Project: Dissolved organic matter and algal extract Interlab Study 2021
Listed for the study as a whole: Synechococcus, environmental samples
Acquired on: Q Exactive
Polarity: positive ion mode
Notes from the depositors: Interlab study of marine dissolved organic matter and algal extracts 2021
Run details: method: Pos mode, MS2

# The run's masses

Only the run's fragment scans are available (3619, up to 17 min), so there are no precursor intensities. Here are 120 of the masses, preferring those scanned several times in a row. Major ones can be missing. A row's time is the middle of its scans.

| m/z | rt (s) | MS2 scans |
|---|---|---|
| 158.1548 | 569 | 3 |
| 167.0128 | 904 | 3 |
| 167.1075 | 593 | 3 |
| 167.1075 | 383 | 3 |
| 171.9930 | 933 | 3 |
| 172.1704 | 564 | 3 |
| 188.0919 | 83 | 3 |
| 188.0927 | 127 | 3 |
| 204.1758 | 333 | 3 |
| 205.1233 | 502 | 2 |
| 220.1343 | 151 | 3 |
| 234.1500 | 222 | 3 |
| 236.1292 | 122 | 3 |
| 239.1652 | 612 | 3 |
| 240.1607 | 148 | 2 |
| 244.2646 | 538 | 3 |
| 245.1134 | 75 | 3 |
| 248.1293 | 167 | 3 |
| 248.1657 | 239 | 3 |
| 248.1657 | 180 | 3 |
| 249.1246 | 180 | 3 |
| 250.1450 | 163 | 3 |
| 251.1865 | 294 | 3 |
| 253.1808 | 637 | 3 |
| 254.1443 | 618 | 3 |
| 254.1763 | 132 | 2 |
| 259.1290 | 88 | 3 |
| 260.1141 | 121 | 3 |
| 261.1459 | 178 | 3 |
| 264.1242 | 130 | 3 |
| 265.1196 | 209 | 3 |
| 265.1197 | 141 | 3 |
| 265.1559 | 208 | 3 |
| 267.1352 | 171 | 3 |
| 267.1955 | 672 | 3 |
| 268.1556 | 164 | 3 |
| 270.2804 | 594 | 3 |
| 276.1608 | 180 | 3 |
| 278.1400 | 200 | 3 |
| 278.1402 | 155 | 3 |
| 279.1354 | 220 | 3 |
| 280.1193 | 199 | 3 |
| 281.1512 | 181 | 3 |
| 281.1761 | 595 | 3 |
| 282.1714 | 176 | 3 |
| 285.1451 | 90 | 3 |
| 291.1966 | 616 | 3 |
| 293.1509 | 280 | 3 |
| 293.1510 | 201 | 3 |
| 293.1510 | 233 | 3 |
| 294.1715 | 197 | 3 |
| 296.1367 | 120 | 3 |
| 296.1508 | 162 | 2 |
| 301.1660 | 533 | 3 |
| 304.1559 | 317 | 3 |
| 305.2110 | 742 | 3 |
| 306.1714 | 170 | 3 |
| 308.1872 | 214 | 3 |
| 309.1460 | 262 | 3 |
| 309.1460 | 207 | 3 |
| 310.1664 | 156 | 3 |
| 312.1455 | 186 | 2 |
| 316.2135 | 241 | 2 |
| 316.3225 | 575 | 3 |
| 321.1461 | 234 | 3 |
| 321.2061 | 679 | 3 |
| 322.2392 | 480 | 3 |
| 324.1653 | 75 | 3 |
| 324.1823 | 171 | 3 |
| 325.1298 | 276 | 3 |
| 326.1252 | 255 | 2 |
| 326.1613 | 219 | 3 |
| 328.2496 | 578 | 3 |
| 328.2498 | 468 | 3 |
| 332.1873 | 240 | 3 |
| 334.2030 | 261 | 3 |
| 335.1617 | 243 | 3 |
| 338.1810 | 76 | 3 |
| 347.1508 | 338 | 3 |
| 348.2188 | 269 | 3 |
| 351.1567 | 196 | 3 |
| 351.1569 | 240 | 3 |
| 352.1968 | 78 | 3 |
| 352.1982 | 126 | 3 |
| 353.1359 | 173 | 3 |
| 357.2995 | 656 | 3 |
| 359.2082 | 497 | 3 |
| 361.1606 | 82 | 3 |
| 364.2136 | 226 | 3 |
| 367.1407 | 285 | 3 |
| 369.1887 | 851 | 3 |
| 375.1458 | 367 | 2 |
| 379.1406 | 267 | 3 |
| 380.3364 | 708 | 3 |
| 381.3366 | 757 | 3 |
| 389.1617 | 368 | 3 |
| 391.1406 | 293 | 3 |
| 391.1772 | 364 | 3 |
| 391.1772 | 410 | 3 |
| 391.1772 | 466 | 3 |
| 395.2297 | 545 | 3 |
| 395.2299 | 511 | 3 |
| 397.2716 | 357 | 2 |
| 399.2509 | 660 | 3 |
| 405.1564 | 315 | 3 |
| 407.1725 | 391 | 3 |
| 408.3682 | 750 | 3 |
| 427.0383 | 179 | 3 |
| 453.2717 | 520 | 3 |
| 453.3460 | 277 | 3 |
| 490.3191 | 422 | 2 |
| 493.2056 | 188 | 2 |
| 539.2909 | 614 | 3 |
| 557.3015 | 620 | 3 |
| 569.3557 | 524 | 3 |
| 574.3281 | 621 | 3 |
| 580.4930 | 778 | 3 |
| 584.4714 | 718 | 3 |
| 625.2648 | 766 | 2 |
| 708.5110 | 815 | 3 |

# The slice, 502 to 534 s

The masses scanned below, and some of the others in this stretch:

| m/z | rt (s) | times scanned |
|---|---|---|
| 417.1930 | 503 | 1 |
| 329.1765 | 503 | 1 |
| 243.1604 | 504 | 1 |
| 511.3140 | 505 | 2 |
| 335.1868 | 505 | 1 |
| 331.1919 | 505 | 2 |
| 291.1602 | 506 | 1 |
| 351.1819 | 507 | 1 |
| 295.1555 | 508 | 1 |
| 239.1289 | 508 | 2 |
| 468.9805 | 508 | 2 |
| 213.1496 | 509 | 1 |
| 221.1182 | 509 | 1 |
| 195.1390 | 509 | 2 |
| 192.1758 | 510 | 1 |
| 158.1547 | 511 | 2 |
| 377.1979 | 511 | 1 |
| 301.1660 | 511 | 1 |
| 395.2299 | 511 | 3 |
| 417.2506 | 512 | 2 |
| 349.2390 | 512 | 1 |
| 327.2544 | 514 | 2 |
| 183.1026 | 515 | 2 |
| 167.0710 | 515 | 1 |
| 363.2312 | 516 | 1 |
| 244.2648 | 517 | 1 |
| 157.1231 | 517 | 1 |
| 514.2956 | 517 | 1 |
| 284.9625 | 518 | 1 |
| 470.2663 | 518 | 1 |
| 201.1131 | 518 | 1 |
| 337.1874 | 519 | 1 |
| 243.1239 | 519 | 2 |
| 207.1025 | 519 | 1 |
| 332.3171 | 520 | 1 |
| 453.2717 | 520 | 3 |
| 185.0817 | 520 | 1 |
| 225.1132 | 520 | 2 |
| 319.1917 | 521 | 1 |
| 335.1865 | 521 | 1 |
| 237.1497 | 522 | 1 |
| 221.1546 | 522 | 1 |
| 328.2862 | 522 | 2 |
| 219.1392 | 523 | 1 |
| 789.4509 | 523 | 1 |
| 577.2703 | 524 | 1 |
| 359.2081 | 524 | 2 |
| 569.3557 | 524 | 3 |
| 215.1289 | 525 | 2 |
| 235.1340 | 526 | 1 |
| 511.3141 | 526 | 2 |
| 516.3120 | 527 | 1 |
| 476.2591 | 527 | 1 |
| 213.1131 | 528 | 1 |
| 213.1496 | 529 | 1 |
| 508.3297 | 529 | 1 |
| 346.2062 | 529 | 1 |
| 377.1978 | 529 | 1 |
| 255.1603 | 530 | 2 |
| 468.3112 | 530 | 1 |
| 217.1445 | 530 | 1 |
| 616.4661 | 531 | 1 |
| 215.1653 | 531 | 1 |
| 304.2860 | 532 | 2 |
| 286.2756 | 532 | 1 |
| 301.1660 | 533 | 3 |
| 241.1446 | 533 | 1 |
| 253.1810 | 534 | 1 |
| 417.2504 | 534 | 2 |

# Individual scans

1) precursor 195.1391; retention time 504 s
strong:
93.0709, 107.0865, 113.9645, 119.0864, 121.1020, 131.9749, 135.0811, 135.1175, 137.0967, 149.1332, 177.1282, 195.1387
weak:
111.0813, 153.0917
Composition C12H19O2+; not identified further.
Peak formulas, by exact mass: 93.0709 C7H9+; 107.0865 C8H11+ (loss of C4H8O2); 111.0813 C7H11O+ (loss of C5H8O); 119.0864 C9H11+ (loss of C3H8O2); 135.1175 C10H15+ (loss of C2H4O2); 137.0967 C9H13O+ (loss of C3H6O); 149.1332 C11H17+ (loss of CH2O2); 153.0917 C9H13O2+ (loss of C3H6); 177.1282 C12H17O+ (loss of H2O); 195.1387 C12H19O2+ (precursor)

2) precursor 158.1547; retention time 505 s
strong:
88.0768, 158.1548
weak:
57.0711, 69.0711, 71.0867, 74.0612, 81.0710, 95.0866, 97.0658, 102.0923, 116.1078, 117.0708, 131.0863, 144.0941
Composition C9H20NO+; not identified further.
Peak formulas, by exact mass: 57.0711 C4H9+; 69.0711 C5H9+ (loss of C4H11NO); 71.0867 C5H11+ (loss of C4H9NO); 74.0612 C3H8NO+ (loss of C6H12); 81.0710 C6H9+; 88.0768 C4H10NO+ (loss of C5H10); 95.0866 C7H11+; 102.0923 C5H12NO+ (loss of C4H8); 116.1078 C6H14NO+ (loss of C3H6); 158.1548 C9H20NO+ (precursor)

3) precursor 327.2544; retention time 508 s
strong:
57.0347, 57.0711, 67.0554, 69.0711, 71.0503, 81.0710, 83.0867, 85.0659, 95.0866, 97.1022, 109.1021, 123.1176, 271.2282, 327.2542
Tentatively the lipid MG 16:1;O (C19H36O5, [M+H-H2O]+).
Peak formulas, by exact mass: 57.0347 C3H5O+; 57.0711 C4H9+; 67.0554 C5H7+; 69.0711 C5H9+; 71.0503 C4H7O+; 81.0710 C6H9+; 83.0867 C6H11+; 85.0659 C5H9O+; 95.0866 C7H11+; 97.1022 C7H13+; 109.1021 C8H13+; 123.1176 C9H15+; 271.2282 C16H31O3+ (loss of C3H4O); 327.2542 C19H35O4+ (precursor)

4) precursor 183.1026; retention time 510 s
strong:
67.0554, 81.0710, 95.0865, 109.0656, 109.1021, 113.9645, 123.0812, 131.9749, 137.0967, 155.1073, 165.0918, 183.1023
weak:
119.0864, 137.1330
Composition C10H15O3+; not identified further.
Peak formulas, by exact mass: 67.0554 C5H7+; 81.0710 C6H9+; 95.0865 C7H11+ (loss of C3H4O3); 109.0656 C7H9O+ (loss of C3H6O2); 109.1021 C8H13+ (loss of C2H2O3); 119.0864 C9H11+ (loss of CH2O2 + H2O); 137.0967 C9H13O+ (loss of CH2O2); 155.1073 C9H15O2+ (loss of CO); 165.0918 C10H13O2+ (loss of H2O); 183.1023 C10H15O3+ (precursor)

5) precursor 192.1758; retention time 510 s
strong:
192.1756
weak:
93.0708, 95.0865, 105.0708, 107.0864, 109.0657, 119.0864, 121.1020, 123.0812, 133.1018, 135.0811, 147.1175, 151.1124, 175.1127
Composition C13H22N+; not identified further.
Peak formulas, by exact mass: 93.0708 C7H9+ (loss of C6H13N); 95.0865 C7H11+ (loss of C6H11N); 105.0708 C8H9+ (loss of C5H13N); 107.0864 C8H11+ (loss of C5H11N); 119.0864 C9H11+ (loss of C4H11N); 147.1175 C11H15+ (loss of C2H7N); 192.1756 C13H22N+ (precursor)

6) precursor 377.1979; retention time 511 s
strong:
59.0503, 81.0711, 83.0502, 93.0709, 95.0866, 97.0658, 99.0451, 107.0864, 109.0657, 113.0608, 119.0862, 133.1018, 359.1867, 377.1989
C21H29O6+; most likely C21H28O6 as [M+H]+. No structure assigned.
Peak formulas, by exact mass: 59.0503 C3H7O+; 81.0711 C6H9+; 83.0502 C5H7O+; 93.0709 C7H9+; 95.0866 C7H11+; 97.0658 C6H9O+; 99.0451 C5H7O2+; 107.0864 C8H11+; 109.0657 C7H9O+; 113.0608 C6H9O2+; 119.0862 C9H11+; 359.1867 C21H27O5+ (loss of H2O); 377.1989 C21H29O6+ (precursor)

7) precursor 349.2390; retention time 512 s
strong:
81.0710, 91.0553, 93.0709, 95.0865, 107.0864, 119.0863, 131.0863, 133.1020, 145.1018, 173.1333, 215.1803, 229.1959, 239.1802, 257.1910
Composition C21H33O4+; not identified further.
Peak formulas, by exact mass: 81.0710 C6H9+; 91.0553 C7H7+; 93.0709 C7H9+; 95.0865 C7H11+; 107.0864 C8H11+; 119.0863 C9H11+; 131.0863 C10H11+; 145.1018 C11H13+; 173.1333 C13H17+; 215.1803 C16H23+; 229.1959 C17H25+; 239.1802 C18H23+; 257.1910 C18H25O+ (loss of C3H8O3)

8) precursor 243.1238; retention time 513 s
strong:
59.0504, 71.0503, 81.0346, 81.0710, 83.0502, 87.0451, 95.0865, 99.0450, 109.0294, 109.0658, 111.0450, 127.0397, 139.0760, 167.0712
Composition C12H19O5+; not identified further.
Structure candidates for C12H18O5 [M+H]+, most likely first: CC1(C)OC2CC3OC(C)(C)OC3C(=O)C2O1, p=0.10; none of these, p=0.90
Peak formulas, by exact mass: 59.0504 C3H7O+; 71.0503 C4H7O+; 81.0346 C5H5O+; 81.0710 C6H9+; 83.0502 C5H7O+; 87.0451 C4H7O2+; 95.0865 C7H11+; 99.0450 C5H7O2+; 109.0294 C6H5O2+; 109.0658 C7H9O+; 111.0450 C6H7O2+; 127.0397 C6H7O3+; 139.0760 C8H11O2+; 167.0712 C9H11O3+ (loss of C3H8O2)

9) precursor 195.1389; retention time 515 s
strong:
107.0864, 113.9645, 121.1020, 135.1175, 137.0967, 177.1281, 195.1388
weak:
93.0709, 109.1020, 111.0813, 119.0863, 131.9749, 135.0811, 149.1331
Composition C12H19O2+; not identified further.
Peak formulas, by exact mass: 93.0709 C7H9+; 107.0864 C8H11+ (loss of C4H8O2); 109.1020 C8H13+ (loss of C4H6O2); 111.0813 C7H11O+ (loss of C5H8O); 119.0863 C9H11+ (loss of C3H8O2); 135.1175 C10H15+ (loss of C2H4O2); 137.0967 C9H13O+ (loss of C3H6O); 149.1331 C11H17+ (loss of CH2O2); 177.1281 C12H17O+ (loss of H2O); 195.1388 C12H19O2+ (precursor)

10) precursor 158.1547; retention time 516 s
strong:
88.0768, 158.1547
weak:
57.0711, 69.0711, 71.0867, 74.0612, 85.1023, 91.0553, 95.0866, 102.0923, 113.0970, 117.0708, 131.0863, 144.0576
C9H20NO+; most likely C9H19NO as [M+H]+. No structure assigned.
Peak formulas, by exact mass: 57.0711 C4H9+; 69.0711 C5H9+ (loss of C4H11NO); 71.0867 C5H11+ (loss of C4H9NO); 74.0612 C3H8NO+ (loss of C6H12); 85.1023 C6H13+ (loss of C3H7NO); 88.0768 C4H10NO+ (loss of C5H10); 95.0866 C7H11+; 102.0923 C5H12NO+ (loss of C4H8); 113.0970 C7H13O+ (loss of C2H7N); 158.1547 C9H20NO+ (precursor)

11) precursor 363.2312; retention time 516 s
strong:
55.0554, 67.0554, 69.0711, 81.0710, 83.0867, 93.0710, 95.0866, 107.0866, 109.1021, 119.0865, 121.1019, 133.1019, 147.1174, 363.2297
Formula candidates: C18H36O5P+, score 0.61. If right, neutral C18H35O5P, [M+H]+. If C18H36O5P+: peaks explained: 147.1174 C11H15+, 119.0865 C9H11+, 109.1021 C8H13+, 107.0866 C8H11+, 95.0866 C7H11+, 93.0710 C7H9+, 83.0867 C6H11+, 81.0710 C6H9+, 69.0711 C5H9+, 67.0554 C5H7+, 55.0554 C4H7+.

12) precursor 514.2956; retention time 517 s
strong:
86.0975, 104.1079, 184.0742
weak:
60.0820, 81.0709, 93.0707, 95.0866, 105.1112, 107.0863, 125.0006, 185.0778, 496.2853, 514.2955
Fragments are those of a lysophosphatidylcholine. Mass fits LPC 18:5, C26H44NO7P, as [M+H]+. Double-bond position and branching are not determined.
Peak formulas, by exact mass: 60.0820 C3H10N+; 86.0975 C5H12N+; 104.1079 C5H14NO+; 125.0006 C2H6O4P+; 184.0742 C5H15NO4P+; 496.2853 C26H43NO6P+ (loss of H2O); 514.2955 C26H45NO7P+ (precursor)

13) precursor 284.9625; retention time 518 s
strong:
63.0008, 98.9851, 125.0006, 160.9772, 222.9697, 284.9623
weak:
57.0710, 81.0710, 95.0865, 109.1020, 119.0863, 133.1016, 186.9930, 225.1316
Putatively Tris(2-chloroethyl) phosphate (C6H12Cl3O4P, [M+H]+): O=P(OCCCl)(OCCCl)OCCCl No standard was run, so an isomer is possible. Compound class: Organic acids and derivatives > Organic phosphoric acids and derivatives.

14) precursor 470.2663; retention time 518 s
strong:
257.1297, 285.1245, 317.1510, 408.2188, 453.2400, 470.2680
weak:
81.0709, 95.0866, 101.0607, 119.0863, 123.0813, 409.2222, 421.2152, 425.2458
Losses from the precursor: NH3 to 453.2400, CH3NO to 425.2458. Formula candidates: C26H36N3O5+, score 0.70. If C26H36N3O5+: fragments: 453.2400 C26H33N2O5+, 425.2458 C25H33N2O4+, 421.2152 C25H29N2O4+, 408.2188 C25H30NO4+, 317.1510 C17H21N2O4+, 285.1245 C16H17N2O3+, 257.1297 C15H17N2O2+, 119.0863 C9H11+, 101.0607 C5H9O2+, 95.0866 C7H11+, 81.0709 C6H9+.

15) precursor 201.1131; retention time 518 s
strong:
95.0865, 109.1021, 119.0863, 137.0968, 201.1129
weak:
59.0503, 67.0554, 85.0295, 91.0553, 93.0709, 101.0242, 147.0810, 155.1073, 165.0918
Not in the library, but it fragments like Azelaic acid (O=C(O)CCCCCCCC(=O)O) offset by +12.0000 = +C. Formula C10H16O4, [M+H]+. The formula is firmer than the structure.
Peak formulas, by exact mass: 59.0503 C3H7O+; 67.0554 C5H7+; 85.0295 C4H5O2+; 91.0553 C7H7+; 93.0709 C7H9+; 95.0865 C7H11+; 109.1021 C8H13+ (loss of C2H4O4); 119.0863 C9H11+; 137.0968 C9H13O+ (loss of CH2O2 + H2O); 147.0810 C10H11O+ (loss of 3 H2O); 155.1073 C9H15O2+ (loss of CH2O2); 165.0918 C10H13O2+ (loss of 2 H2O); 201.1129 C10H17O4+ (precursor)

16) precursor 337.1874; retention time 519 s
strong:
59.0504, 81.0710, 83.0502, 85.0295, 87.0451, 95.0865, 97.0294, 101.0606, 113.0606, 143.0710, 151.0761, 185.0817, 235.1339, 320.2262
C15H29O8+; most likely C15H28O8 as [M+H]+. No structure assigned.
Peak formulas, by exact mass: 59.0504 C3H7O+; 81.0710 C6H9+; 83.0502 C5H7O+; 85.0295 C4H5O2+; 87.0451 C4H7O2+; 95.0865 C7H11+; 97.0294 C5H5O2+; 101.0606 C5H9O2+; 113.0606 C6H9O2+; 143.0710 C7H11O3+; 151.0761 C9H11O2+; 185.0817 C9H13O4+; 235.1339 C14H19O3+

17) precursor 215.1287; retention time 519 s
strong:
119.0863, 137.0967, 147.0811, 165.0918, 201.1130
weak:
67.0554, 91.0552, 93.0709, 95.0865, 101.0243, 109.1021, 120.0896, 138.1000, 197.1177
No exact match. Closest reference: 10-Methoxy-10-oxodecanoic acid, COC(=O)CCCCCCCCC(=O)O ([M+H]+ 217.1434), shifted by -2.0157 (-H2). That gives C11H18O4 ([M+H]+). Suggests two fewer hydrogens (one more ring or double bond). The scaffold is a hypothesis.
Peak formulas, by exact mass: 67.0554 C5H7+; 91.0552 C7H7+; 93.0709 C7H9+; 95.0865 C7H11+; 109.1021 C8H13+; 119.0863 C9H11+; 137.0967 C9H13O+ (loss of C2H6O3); 147.0811 C10H11O+; 165.0918 C10H13O2+; 201.1130 C10H17O4+ (loss of CH2)

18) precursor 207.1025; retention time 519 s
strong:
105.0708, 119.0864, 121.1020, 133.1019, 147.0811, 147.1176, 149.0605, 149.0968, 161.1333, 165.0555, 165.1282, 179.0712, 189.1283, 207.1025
Composition C12H15O3+; not identified further.
Peak formulas, by exact mass: 105.0708 C8H9+; 119.0864 C9H11+ (loss of C3H4O3); 147.0811 C10H11O+ (loss of C2H4O2); 149.0605 C9H9O2+ (loss of C3H6O); 149.0968 C10H13O+ (loss of C2H2O2); 165.0555 C9H9O3+ (loss of C3H6); 179.0712 C10H11O3+ (loss of C2H4); 207.1025 C12H15O3+ (precursor)

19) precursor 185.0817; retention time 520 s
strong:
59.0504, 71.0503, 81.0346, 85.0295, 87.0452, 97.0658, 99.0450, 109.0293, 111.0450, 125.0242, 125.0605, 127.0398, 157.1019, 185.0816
Composition C9H13O4+; not identified further.
Peak formulas, by exact mass: 59.0504 C3H7O+; 71.0503 C4H7O+; 81.0346 C5H5O+; 85.0295 C4H5O2+; 87.0452 C4H7O2+ (loss of C5H6O2); 97.0658 C6H9O+ (loss of C3H4O3); 99.0450 C5H7O2+ (loss of C4H6O2); 109.0293 C6H5O2+ (loss of C3H8O2); 111.0450 C6H7O2+ (loss of C3H6O2); 125.0242 C6H5O3+ (loss of C3H8O); 125.0605 C7H9O2+ (loss of C2H4O2); 127.0398 C6H7O3+ (loss of C3H6O); 185.0816 C9H13O4+ (precursor)

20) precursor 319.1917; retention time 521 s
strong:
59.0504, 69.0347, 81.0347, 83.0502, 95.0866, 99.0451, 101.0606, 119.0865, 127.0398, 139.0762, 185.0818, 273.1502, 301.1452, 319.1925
Composition C19H27O4+; not identified further.
Peak formulas, by exact mass: 59.0504 C3H7O+; 69.0347 C4H5O+; 81.0347 C5H5O+; 83.0502 C5H7O+; 95.0866 C7H11+; 99.0451 C5H7O2+; 101.0606 C5H9O2+; 119.0865 C9H11+; 127.0398 C6H7O3+; 139.0762 C8H11O2+; 185.0818 C9H13O4+; 273.1502 C17H21O3+ (loss of C2H6O); 319.1925 C19H27O4+ (precursor)

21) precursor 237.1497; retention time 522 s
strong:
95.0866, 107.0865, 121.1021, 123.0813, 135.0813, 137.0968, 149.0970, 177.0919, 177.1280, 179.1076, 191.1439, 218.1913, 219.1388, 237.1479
Losses from the precursor: H2O to 219.1388, CH2O2 to 191.1439, C2H4O2 to 177.1280. Low-mass fragments fit 149.0970 C10H13O+, 107.0865 C8H11+, 95.0866 C7H11+.

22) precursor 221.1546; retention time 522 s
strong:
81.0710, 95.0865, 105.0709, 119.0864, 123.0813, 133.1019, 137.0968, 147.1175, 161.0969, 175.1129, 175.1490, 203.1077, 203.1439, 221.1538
Composition C14H21O2+; not identified further.
Peak formulas, by exact mass: 81.0710 C6H9+; 95.0865 C7H11+; 105.0709 C8H9+; 119.0864 C9H11+; 137.0968 C9H13O+ (loss of C5H8O); 147.1175 C11H15+ (loss of C3H6O2); 161.0969 C11H13O+ (loss of C3H8O); 175.1129 C12H15O+ (loss of C2H6O); 175.1490 C13H19+ (loss of CH2O2); 203.1439 C14H19O+ (loss of H2O); 221.1538 C14H21O2+ (precursor)

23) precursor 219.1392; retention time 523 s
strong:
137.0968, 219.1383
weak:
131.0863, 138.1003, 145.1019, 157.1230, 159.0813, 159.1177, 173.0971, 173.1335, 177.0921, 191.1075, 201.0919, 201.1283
Composition C14H19O2+; not identified further.
Peak formulas, by exact mass: 131.0863 C10H11+ (loss of C4H8O2); 137.0968 C9H13O+ (loss of C5H6O); 145.1019 C11H13+ (loss of C3H6O2); 159.0813 C11H11O+ (loss of C3H8O); 159.1177 C12H15+ (loss of C2H4O2); 173.0971 C12H13O+ (loss of C2H6O); 173.1335 C13H17+ (loss of CH2O2); 177.0921 C11H13O2+ (loss of C3H6); 191.1075 C12H15O2+ (loss of C2H4); 201.1283 C14H17O+ (loss of H2O); 219.1383 C14H19O2+ (precursor)

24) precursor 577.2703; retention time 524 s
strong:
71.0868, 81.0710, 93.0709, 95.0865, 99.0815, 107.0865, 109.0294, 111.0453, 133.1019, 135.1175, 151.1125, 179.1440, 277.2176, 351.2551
Formula candidates: C27H45O11S+, score 0.59; C27H47O9P2+, score 0.20. If right, neutral C27H44O11S, [M+H]+. If C27H45O11S+: assigned ions: 351.2551 C21H35O4+, 277.2176 C18H29O2+, 179.1440 C12H19O+, 151.1125 C10H15O+, 135.1175 C10H15+, 111.0453 C6H7O2+, 109.0294 C6H5O2+, 107.0865 C8H11+, 99.0815 C6H11O+, 95.0865 C7H11+, 93.0709 C7H9+, 81.0710 C6H9+, 71.0868 C5H11+.

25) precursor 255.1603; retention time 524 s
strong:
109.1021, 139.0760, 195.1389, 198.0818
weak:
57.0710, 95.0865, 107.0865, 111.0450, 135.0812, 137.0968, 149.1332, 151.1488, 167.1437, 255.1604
Composition C14H23O4+; not identified further.
Peak formulas, by exact mass: 57.0710 C4H9+; 95.0865 C7H11+; 107.0865 C8H11+; 109.1021 C8H13+; 111.0450 C6H7O2+; 137.0968 C9H13O+; 139.0760 C8H11O2+; 149.1332 C11H17+; 151.1488 C11H19+; 167.1437 C11H19O+ (loss of C3H4O3); 195.1389 C12H19O2+ (loss of C2H4O2); 255.1604 C14H23O4+ (precursor)

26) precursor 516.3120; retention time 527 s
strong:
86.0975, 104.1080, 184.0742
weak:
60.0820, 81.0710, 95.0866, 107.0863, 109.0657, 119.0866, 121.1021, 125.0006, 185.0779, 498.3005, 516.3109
[M+H]+ of LPC 18:4, C26H46NO7P (rule-based lipid annotation).
Peak formulas, by exact mass: 60.0820 C3H10N+; 86.0975 C5H12N+; 104.1080 C5H14NO+; 125.0006 C2H6O4P+; 184.0742 C5H15NO4P+; 498.3005 C26H45NO6P+ (loss of H2O); 516.3109 C26H47NO7P+ (precursor)

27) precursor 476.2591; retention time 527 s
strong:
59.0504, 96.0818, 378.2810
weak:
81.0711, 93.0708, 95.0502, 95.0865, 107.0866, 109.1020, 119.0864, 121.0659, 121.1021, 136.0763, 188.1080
Losses from the precursor: H3PO4 to 378.2810. Low-mass fragments fit 121.0659 C8H9O+, 119.0864 C9H11+, 109.1020 C8H13+, 107.0866 C8H11+, 96.0818 C6H10N+, 95.0865 C7H11+, 95.0502 C6H7O+, 93.0708 C7H9+, 81.0711 C6H9+.

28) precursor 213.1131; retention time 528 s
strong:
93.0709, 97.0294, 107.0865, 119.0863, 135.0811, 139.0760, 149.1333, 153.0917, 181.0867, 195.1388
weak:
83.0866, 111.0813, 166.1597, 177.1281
Composition C11H17O4+; not identified further.
Peak formulas, by exact mass: 83.0866 C6H11+; 93.0709 C7H9+; 97.0294 C5H5O2+; 107.0865 C8H11+; 111.0813 C7H11O+; 119.0863 C9H11+ (loss of C2H6O4); 139.0760 C8H11O2+ (loss of C3H6O2); 153.0917 C9H13O2+ (loss of C2H4O2); 181.0867 C10H13O3+ (loss of CH4O)

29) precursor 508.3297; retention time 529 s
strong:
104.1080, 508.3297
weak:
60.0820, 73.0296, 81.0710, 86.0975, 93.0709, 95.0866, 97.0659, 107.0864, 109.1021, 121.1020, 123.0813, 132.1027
Tentatively CCC=CCC=CCC=CCC=CCC=CCC(=O)OCC(O)COC(OCC[N+](C)(C)C)C(=O)[O-] or a related isomer (C28H45NO7, [M+H]+).
Peak formulas, by exact mass: 60.0820 C3H10N+; 73.0296 C3H5O2+; 81.0710 C6H9+; 86.0975 C5H12N+; 95.0866 C7H11+; 104.1080 C5H14NO+; 109.1021 C8H13+; 132.1027 C6H14NO2+; 508.3297 C28H46NO7+ (precursor)

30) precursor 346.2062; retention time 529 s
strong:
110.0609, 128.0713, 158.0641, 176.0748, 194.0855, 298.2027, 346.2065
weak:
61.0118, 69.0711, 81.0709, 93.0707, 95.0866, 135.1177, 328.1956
Best ion formula, uncertain: C17H32NO4S+.
Peak formulas, by exact mass: 61.0118 C2H5S+; 69.0711 C5H9+; 81.0709 C6H9+; 93.0707 C7H9+; 95.0866 C7H11+; 110.0609 C6H8NO+; 128.0713 C6H10NO2+; 135.1177 C10H15+; 158.0641 C7H12NOS+; 176.0748 C7H14NO2S+; 194.0855 C7H16NO3S+; 298.2027 C16H28NO4+ (loss of CH4S); 328.1956 C17H30NO3S+ (loss of H2O); 346.2065 C17H32NO4S+ (precursor)

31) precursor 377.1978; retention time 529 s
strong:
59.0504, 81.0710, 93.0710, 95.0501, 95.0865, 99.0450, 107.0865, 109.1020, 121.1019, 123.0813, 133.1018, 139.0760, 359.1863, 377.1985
C21H29O6+; most likely C21H28O6 as [M+H]+. No structure assigned.
Peak formulas, by exact mass: 59.0504 C3H7O+; 81.0710 C6H9+; 93.0710 C7H9+; 95.0501 C6H7O+; 95.0865 C7H11+; 99.0450 C5H7O2+; 107.0865 C8H11+; 109.1020 C8H13+; 139.0760 C8H11O2+; 359.1863 C21H27O5+ (loss of H2O); 377.1985 C21H29O6+ (precursor)

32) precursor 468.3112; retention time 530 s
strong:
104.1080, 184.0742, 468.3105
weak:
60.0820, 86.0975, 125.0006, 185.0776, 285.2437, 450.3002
Level 3: LPC 14:0 | C22H46NO7P | [M+H]+.
Peak formulas, by exact mass: 60.0820 C3H10N+; 86.0975 C5H12N+; 104.1080 C5H14NO+; 125.0006 C2H6O4P+; 184.0742 C5H15NO4P+; 450.3002 C22H45NO6P+ (loss of H2O); 468.3105 C22H47NO7P+ (precursor)

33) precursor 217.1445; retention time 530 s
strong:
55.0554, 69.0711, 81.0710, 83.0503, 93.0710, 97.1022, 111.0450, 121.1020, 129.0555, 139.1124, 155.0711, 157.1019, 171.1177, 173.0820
C11H21O4+; most likely C11H20O4 as [M+H]+. No structure assigned.
Structure candidates for C11H20O4 [M+H]+, most likely first: Undecanedioic acid, O=C(O)CCCCCCCCCC(=O)O, p=0.07; 10-Methoxy-10-oxodecanoic acid, COC(=O)CCCCCCCCC(=O)O, p=0.06; none of these, p=0.87
Peak formulas, by exact mass: 55.0554 C4H7+; 69.0711 C5H9+; 81.0710 C6H9+; 83.0503 C5H7O+; 93.0710 C7H9+; 97.1022 C7H13+; 111.0450 C6H7O2+; 129.0555 C6H9O3+ (loss of C5H12O); 139.1124 C9H15O+ (loss of C2H6O3); 155.0711 C8H11O3+; 173.0820 C8H13O4+ (loss of C3H8)

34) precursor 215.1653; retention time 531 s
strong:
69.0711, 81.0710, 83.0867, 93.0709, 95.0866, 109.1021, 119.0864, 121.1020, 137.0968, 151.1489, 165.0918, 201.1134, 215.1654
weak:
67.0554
C12H23O3+; most likely C12H22O3 as [M+H]+. No structure assigned.
Peak formulas, by exact mass: 67.0554 C5H7+; 69.0711 C5H9+; 81.0710 C6H9+; 83.0867 C6H11+; 93.0709 C7H9+; 95.0866 C7H11+; 109.1021 C8H13+; 119.0864 C9H11+; 137.0968 C9H13O+; 151.1489 C11H19+ (loss of CH2O2 + H2O); 215.1654 C12H23O3+ (precursor)

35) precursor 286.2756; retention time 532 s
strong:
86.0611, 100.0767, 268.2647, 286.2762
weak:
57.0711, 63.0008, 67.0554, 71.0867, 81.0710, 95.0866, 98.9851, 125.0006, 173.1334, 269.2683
Composition C17H36NO2+; not identified further.
Peak formulas, by exact mass: 57.0711 C4H9+; 67.0554 C5H7+; 71.0867 C5H11+; 81.0710 C6H9+; 86.0611 C4H8NO+; 95.0866 C7H11+; 100.0767 C5H10NO+; 268.2647 C17H34NO+ (loss of H2O); 286.2762 C17H36NO2+ (precursor)

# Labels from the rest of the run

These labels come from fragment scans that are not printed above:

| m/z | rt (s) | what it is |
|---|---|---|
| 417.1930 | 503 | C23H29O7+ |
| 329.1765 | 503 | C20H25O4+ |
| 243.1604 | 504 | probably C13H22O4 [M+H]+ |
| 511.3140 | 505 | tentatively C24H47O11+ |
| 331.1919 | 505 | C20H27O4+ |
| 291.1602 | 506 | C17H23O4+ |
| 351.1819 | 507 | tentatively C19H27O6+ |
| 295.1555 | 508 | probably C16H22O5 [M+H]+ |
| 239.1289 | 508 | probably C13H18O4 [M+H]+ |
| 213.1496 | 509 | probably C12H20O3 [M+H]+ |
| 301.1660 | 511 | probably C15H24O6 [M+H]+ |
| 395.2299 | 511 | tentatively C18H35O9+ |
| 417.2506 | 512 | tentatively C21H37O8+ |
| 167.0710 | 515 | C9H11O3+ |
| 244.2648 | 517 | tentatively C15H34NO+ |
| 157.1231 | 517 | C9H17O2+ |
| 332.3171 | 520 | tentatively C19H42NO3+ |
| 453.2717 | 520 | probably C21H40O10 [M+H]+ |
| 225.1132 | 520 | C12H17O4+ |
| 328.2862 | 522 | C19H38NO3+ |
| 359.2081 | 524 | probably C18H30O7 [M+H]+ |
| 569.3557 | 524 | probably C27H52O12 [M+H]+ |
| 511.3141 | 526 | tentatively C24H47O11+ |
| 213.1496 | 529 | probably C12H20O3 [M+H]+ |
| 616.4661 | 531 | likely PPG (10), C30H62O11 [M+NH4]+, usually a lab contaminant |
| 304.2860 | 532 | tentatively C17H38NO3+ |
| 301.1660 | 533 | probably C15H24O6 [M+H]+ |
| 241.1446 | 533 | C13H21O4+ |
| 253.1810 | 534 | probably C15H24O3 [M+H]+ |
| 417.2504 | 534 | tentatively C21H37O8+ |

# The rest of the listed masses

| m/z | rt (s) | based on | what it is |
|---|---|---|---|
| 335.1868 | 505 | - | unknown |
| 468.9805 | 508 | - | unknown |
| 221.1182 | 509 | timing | probably [M+H-H2O]+ of the molecule that gives 239.1289 (C13H18O4) |
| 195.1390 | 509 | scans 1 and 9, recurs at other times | C12H19O2+ (perhaps background, or a peak's tail) |
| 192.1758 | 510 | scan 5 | C13H22N+ |
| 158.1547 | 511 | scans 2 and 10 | probably C9H19NO [M+H]+ |
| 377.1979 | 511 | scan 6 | probably C21H28O6 [M+H]+ |
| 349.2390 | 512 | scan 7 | C21H33O4+ |
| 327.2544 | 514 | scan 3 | tentatively MG 16:1;O, C19H36O5 [M+H-H2O]+ |
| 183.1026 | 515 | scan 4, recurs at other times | C10H15O3+ (perhaps background, or a peak's tail) |
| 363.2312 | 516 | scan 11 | unknown |
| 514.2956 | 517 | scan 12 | LPC 18:5, C26H44NO7P [M+H]+ |
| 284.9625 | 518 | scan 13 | putatively Tris(2-chloroethyl) phosphate, C6H12Cl3O4P [M+H]+, usually a lab contaminant |
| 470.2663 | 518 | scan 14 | unknown |
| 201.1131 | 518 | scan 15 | probably C10H16O4 [M+H]+ |
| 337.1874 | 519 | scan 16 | probably C15H28O8 [M+H]+ |
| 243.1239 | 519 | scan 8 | C12H19O5+ |
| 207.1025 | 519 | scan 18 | C12H15O3+ |
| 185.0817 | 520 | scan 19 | C9H13O4+ |
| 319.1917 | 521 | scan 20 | C19H27O4+ |
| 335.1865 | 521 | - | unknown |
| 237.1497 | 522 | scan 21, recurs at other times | unknown (perhaps background, or a peak's tail) |
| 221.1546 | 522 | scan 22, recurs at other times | C14H21O2+ (perhaps background, or a peak's tail) |
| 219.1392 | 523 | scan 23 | C14H19O2+ |
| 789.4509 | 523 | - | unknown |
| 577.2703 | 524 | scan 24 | unknown |
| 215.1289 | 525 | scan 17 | probably C11H18O4 [M+H]+ |
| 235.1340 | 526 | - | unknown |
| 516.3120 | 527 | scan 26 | LPC 18:4, C26H46NO7P [M+H]+ |
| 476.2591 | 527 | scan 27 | unknown |
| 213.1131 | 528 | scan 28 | C11H17O4+ |
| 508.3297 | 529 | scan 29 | tentatively CCC=CCC=CCC=CCC=CCC=CCC(=O)OCC(O)COC(OCC[N+](C)(C)C)C(=O)[O-] or an isomer, C28H45NO7 [M+H]+ |
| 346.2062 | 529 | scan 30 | tentatively C17H32NO4S+ |
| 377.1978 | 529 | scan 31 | probably C21H28O6 [M+H]+ |
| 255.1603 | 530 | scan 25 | C14H23O4+ |
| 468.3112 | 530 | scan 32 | LPC 14:0, C22H46NO7P [M+H]+ |
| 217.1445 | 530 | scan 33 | probably C11H20O4 [M+H]+ |
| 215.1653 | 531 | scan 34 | probably C12H22O3 [M+H]+ |
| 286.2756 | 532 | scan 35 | C17H36NO2+ |

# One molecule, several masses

- At 508 s, 2 masses probably come from one molecule, C13H18O4: 239.1289 [M+H]+ and 221.1182 [M+H-H2O]+.